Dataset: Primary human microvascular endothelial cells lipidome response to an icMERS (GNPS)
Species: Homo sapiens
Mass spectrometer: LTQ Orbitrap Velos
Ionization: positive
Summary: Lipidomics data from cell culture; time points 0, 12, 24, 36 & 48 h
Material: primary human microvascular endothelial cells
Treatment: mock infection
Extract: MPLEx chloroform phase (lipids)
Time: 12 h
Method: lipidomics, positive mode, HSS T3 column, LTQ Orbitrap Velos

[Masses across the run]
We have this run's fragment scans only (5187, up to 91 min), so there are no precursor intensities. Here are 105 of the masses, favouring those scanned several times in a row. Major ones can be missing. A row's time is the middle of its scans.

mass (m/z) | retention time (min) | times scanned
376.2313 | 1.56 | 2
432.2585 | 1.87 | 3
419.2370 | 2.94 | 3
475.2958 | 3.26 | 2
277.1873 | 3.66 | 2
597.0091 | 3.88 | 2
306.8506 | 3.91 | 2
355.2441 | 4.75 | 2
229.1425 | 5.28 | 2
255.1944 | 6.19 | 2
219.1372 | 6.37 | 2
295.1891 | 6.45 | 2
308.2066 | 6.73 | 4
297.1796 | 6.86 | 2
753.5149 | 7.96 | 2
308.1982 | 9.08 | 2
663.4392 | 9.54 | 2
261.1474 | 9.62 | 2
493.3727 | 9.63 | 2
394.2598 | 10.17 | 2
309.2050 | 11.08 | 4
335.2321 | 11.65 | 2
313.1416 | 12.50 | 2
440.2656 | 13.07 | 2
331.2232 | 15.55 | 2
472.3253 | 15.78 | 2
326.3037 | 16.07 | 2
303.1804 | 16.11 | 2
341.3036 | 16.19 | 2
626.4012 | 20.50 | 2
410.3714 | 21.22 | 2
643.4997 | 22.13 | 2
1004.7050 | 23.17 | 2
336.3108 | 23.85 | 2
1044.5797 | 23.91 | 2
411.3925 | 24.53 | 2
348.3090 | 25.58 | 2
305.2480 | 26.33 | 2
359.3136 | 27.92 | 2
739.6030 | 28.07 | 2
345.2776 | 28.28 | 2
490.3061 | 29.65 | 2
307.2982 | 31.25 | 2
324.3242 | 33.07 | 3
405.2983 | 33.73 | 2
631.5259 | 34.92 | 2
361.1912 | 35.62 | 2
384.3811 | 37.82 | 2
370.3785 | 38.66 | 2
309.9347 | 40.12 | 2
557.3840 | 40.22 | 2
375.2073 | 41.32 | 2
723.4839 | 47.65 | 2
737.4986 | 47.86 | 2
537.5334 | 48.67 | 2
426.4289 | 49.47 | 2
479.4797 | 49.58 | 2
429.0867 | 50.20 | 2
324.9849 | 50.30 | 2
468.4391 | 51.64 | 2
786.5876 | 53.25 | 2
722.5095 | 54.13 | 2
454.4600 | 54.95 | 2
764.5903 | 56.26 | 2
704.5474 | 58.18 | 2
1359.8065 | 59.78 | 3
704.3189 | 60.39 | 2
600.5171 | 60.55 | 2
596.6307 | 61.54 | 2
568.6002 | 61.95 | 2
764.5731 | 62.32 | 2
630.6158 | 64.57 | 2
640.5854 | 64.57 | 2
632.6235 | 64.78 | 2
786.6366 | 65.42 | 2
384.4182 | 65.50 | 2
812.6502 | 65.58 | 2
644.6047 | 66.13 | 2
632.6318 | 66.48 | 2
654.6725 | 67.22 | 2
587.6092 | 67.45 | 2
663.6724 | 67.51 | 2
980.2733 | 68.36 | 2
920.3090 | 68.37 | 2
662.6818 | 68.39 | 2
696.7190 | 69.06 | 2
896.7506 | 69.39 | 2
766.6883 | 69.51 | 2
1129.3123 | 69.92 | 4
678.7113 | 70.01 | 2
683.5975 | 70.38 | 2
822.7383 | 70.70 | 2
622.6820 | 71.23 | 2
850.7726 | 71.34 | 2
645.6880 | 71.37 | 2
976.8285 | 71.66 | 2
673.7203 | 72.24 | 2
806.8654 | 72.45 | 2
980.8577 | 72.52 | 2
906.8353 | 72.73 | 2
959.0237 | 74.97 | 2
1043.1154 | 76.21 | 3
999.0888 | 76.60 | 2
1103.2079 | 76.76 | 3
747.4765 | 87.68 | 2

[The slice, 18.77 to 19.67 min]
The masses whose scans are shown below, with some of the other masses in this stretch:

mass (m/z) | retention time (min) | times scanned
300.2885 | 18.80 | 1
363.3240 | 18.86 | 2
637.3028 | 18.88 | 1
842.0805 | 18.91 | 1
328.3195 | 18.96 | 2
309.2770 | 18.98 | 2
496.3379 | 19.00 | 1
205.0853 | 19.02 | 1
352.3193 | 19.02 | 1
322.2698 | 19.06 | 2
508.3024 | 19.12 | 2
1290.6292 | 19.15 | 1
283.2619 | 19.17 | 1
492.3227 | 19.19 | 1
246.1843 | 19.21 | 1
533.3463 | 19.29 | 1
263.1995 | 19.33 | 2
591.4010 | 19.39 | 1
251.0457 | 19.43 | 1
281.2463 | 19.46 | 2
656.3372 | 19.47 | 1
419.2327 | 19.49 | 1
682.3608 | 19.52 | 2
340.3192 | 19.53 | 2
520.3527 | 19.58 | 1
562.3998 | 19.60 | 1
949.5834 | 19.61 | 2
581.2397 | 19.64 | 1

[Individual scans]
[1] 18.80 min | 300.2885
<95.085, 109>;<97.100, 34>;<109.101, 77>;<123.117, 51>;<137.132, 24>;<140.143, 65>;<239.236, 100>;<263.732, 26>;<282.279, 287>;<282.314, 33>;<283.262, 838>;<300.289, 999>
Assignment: [M+H]+ of C18H37NO2; a weak lead is Palmitoylethanolamide, CCCCCCCCCCCCCCCC(=O)NCCO or something close to it. (p = 0.59). Class: Organonitrogen compounds.
Assigned peaks: 300.289 = C18H38NO2+ precursor | 283.262 = C18H35O2+ loss of NH3 | 282.279 = C18H36NO+ loss of H2O | 239.236 = C16H31O+ loss of C2H7NO | 140.143 = C9H18N+ | 123.117 = C9H15+ | 109.101 = C8H13+ | 97.100 = C7H13+ | 95.085 = C7H11+

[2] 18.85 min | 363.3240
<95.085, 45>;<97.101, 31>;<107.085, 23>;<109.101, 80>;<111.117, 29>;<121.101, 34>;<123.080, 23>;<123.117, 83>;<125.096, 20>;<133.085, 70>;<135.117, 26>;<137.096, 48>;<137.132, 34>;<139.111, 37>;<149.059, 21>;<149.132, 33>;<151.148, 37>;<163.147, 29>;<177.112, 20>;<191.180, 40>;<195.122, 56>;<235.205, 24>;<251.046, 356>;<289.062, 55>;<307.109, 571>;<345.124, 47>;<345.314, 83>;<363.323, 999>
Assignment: Ion formula probably C24H43O2+. Another ion of the same compound would help confirm this.

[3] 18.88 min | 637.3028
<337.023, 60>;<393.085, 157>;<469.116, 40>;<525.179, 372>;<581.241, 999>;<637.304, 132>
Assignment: Neutral losses: C4H8 to 581.241. Ranked ion formulas (unconfirmed): C29H49O15+, score 0.74. If right, neutral C29H48O15, [M+H]+. If C29H49O15+: assigned product ions: 581.241 C25H41O15+, 525.179 C21H33O15+, 469.116 C17H25O15+, 393.085 C11H21O15+. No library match.

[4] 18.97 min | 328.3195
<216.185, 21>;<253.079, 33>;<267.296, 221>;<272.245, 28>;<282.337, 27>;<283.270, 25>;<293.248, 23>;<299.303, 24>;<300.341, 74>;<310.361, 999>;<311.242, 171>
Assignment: The ion is C20H42NO2+. A better scan would help confirm this. Much of the strong signal is not assigned to this ion.

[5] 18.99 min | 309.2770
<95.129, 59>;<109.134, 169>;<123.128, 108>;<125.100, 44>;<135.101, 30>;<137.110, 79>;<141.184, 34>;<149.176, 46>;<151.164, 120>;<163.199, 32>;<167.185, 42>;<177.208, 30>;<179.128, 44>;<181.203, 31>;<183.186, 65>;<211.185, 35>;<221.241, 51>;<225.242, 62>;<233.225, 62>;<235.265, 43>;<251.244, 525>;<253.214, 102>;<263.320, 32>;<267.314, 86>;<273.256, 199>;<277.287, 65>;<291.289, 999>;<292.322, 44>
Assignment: Ion formula probably C20H37O2+. Much of the strong signal is not assigned to this ion.

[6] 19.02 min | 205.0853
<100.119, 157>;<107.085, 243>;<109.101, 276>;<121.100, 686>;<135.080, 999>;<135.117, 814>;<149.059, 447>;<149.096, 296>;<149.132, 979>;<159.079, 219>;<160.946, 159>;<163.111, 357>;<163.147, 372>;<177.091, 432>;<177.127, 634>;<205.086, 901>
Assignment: Ion formula probably C12H13O3+.

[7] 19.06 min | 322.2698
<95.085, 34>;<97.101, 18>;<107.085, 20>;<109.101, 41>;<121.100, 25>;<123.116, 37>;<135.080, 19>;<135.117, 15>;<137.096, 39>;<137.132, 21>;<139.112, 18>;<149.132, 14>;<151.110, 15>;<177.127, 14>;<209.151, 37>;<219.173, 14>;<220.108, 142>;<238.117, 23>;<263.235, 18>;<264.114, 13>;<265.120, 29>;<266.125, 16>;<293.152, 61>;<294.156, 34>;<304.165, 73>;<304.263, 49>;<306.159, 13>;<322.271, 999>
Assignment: Ion formula probably C18H37NNaO2+. Another ion of the same compound would help confirm this.

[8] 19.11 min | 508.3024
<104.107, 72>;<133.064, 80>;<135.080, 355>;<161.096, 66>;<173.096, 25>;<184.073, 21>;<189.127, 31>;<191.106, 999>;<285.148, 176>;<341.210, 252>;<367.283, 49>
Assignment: [M+NH4]+ of C31H38O5; best candidate, uncertain: CC(C)(C)c1ccc(OCC(O)COc2ccc(C(C)(C)c3ccc(OCC4CO4)cc3)cc2)cc1. (p = 0.53). Class: Benzene and substituted derivatives.
Candidates for C31H38O5 [M+NH4]+, with the chance of each: 53% CC(C)(C)c1ccc(OCC(O)COc2ccc(C(C)(C)c3ccc(OCC4CO4)cc3)cc2)cc1 | 3% CCC(C)c1ccc(OCC(O)COc2ccc(C(C)(C)c3ccc(OCC4CO4)cc3)cc2)cc1 (in silico) | 44% not listed
Assigned peaks: 341.210 = C22H29O3+ | 285.148 = C18H21O3+ | 191.106 = C12H15O2+ | 161.096 = C11H13O+ | 135.080 = C9H11O+ | 133.064 = C9H9O+

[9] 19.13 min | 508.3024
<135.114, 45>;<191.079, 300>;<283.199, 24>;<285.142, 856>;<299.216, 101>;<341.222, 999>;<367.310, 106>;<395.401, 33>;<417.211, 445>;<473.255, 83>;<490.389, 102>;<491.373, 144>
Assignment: The ion is C31H42NO5+. A better scan would help confirm this. Much of the strong signal is not assigned to this ion.

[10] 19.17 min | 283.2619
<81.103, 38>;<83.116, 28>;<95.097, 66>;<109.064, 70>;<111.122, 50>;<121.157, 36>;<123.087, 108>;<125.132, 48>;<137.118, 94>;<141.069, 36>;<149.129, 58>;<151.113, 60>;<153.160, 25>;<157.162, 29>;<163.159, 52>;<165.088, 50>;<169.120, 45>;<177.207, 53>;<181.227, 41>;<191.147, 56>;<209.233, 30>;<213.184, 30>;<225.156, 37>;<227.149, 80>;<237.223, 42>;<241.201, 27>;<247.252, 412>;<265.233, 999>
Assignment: The ion is C18H35O2+. A better scan would help confirm this. Much of the strong signal is not assigned to this ion.

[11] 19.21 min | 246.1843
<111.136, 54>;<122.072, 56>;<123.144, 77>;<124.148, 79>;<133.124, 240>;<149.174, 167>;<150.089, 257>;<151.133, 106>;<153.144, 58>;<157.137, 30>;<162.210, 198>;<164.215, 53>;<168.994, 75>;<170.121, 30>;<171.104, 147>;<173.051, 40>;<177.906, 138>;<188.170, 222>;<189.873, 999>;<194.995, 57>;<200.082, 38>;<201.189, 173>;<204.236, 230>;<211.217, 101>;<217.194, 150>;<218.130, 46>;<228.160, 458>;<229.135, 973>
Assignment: Ion formula probably C16H24NO+.

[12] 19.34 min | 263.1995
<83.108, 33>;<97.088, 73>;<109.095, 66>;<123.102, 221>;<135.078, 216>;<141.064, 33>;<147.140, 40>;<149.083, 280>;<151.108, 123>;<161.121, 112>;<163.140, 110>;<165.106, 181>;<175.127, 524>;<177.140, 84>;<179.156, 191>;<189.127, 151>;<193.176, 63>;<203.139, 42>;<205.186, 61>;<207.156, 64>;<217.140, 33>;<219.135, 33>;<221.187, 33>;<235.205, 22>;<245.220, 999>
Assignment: The ion is C17H27O2+. A better scan would help confirm this. Much of the strong signal is not assigned to this ion.

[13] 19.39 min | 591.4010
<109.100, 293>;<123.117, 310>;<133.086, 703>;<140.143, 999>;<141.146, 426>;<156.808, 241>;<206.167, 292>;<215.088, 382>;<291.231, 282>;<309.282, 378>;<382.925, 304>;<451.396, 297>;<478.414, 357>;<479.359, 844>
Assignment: Small ions: 140.143 C9H18N+, 133.086 C6H13O3+, 123.117 C9H15+. Possible markers: 133.086 (polyethylene glycol unit). No confident formula. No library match.

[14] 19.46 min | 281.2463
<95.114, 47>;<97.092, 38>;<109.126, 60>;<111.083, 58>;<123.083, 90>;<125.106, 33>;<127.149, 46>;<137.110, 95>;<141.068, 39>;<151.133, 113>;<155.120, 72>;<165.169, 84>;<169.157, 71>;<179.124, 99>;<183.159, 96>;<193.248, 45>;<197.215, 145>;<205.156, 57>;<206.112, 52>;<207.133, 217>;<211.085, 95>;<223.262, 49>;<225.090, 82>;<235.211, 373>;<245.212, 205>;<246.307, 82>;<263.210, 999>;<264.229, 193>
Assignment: Ion formula probably C18H33O2+. Much of the strong signal is not assigned to this ion.

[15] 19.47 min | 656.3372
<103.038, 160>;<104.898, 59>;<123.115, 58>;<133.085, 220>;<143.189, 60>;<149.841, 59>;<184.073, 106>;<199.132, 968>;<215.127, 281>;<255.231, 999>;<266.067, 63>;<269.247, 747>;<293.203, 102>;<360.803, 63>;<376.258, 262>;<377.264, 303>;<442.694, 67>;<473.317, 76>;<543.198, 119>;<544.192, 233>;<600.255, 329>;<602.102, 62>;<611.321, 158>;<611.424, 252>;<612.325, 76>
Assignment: Small ions: 133.085 C6H13O3+, 103.038 C4H7O3+. Possible markers: 133.085 (polyethylene glycol unit). No confident formula. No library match.

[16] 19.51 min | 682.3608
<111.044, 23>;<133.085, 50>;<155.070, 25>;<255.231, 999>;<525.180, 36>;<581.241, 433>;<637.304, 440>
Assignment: Neutral losses: C2H7N to 637.304. Ranked ion formulas (unconfirmed): C31H56NO15+, score 0.84. If C31H56NO15+: peaks explained: 637.304 C29H49O15+, 581.241 C25H41O15+, 255.231 C16H31O2+, 133.085 C6H13O3+. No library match.

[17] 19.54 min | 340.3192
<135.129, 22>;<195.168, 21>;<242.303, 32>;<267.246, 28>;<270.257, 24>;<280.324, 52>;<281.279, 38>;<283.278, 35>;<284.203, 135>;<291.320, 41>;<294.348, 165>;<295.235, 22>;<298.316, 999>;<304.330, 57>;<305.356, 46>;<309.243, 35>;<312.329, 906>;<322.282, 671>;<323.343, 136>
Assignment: Ion formula probably C21H42NO2+.

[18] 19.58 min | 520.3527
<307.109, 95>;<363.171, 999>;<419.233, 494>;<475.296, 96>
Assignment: Ion C30H51NO4P+, likely [M+NH4]+ of C30H47O4P; structure open. (p = 0.75).
Candidates for C30H47O4P [M+NH4]+, with the chance of each: 37% bis(2,4-ditert-butylphenyl) ethyl phosphate, CCOP(=O)(Oc1ccc(C(C)(C)C)cc1C(C)(C)C)Oc1ccc(C(C)(C)C)cc1C(C)(C)C | 63% not listed
Assigned peaks: 475.296 = C28H44O4P+ loss of C2H7N | 419.233 = C24H36O4P+ | 363.171 = C20H28O4P+ | 307.109 = C16H20O4P+

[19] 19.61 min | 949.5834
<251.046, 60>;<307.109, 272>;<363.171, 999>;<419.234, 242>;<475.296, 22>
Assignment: Ion formula probably C56H87O8P2+. (p = 0.68).
Assigned peaks: 363.171 = C20H28O4P+ | 307.109 = C16H20O4P+ | 251.046 = C12H12O4P+

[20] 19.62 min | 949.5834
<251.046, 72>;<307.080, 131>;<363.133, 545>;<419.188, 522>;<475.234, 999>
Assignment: Ion formula probably C56H87O8P2+. A better scan would help confirm this. (p = 0.73).
Candidates for C28H43O4P [2M+H]+, with the chance of each: 29% bis(2,4-ditert-butylphenyl) hydrogen phosphate, CC(C)(C)c1ccc(OP(=O)(O)Oc2ccc(C(C)(C)C)cc2C(C)(C)C)c(C(C)(C)C)c1 | 3% bis(2,6-ditert-butylphenyl) hydrogen phosphate, CC(C)(C)c1cccc(C(C)(C)C)c1OP(=O)(O)Oc1c(C(C)(C)C)cccc1C(C)(C)C | 68% not listed
Assigned peaks: 475.234 = C23H41O6P2+ | 419.188 = C23H33O3P2+ | 251.046 = C12H12O4P+

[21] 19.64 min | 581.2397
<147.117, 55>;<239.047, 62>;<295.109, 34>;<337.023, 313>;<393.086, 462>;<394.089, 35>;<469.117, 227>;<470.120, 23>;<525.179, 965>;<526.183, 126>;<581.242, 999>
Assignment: Neutral losses: C4H8 to 525.179. Small ions: 147.117 C11H15+. Ranked ion formulas (unconfirmed): C23H42NaO15+, score 0.40. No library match.

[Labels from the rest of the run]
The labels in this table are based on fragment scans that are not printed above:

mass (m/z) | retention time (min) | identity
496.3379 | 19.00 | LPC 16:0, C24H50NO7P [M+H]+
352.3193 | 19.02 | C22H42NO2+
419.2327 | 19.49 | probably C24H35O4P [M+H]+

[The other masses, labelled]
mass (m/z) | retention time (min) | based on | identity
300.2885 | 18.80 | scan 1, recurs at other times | tentatively Palmitoylethanolamide or an isomer, C18H37NO2 [M+H]+ (perhaps background, or a peak's tail)
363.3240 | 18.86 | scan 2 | tentatively C24H43O2+
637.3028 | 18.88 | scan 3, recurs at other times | no label (perhaps background, or a peak's tail)
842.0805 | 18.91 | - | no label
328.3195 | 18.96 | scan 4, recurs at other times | probably C20H42NO2+ (the spectrum may be mixed) (perhaps background, or a peak's tail)
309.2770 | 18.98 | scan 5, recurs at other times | tentatively C20H37O2+ (the spectrum may be mixed) (perhaps background, or a peak's tail)
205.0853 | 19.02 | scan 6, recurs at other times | tentatively C12H13O3+ (perhaps background, or a peak's tail)
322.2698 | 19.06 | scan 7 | tentatively C18H37NNaO2+
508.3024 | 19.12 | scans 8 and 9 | tentatively CC(C)(C)c1ccc(OCC(O)COc2ccc(C(C)(C)c3ccc(OCC4CO4)cc3)cc2)cc1, C31H38O5 [M+NH4]+
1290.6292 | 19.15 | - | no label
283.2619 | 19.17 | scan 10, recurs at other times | probably C18H35O2+ (the spectrum may be mixed) (perhaps background, or a peak's tail)
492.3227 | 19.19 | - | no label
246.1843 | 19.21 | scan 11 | tentatively C16H24NO+
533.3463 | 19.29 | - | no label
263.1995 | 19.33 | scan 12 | probably C17H27O2+ (the spectrum may be mixed)
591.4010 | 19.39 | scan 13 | no label
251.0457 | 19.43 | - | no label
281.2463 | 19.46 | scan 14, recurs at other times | tentatively C18H33O2+ (the spectrum may be mixed) (perhaps background, or a peak's tail)
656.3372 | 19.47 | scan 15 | no label
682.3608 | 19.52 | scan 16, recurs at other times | no label (perhaps background, or a peak's tail)
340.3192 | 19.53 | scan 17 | tentatively C21H42NO2+
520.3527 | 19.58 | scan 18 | probably C30H47O4P [M+NH4]+
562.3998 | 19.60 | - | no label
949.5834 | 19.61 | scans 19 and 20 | tentatively C56H87O8P2+
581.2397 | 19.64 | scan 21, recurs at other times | no label (perhaps background, or a peak's tail)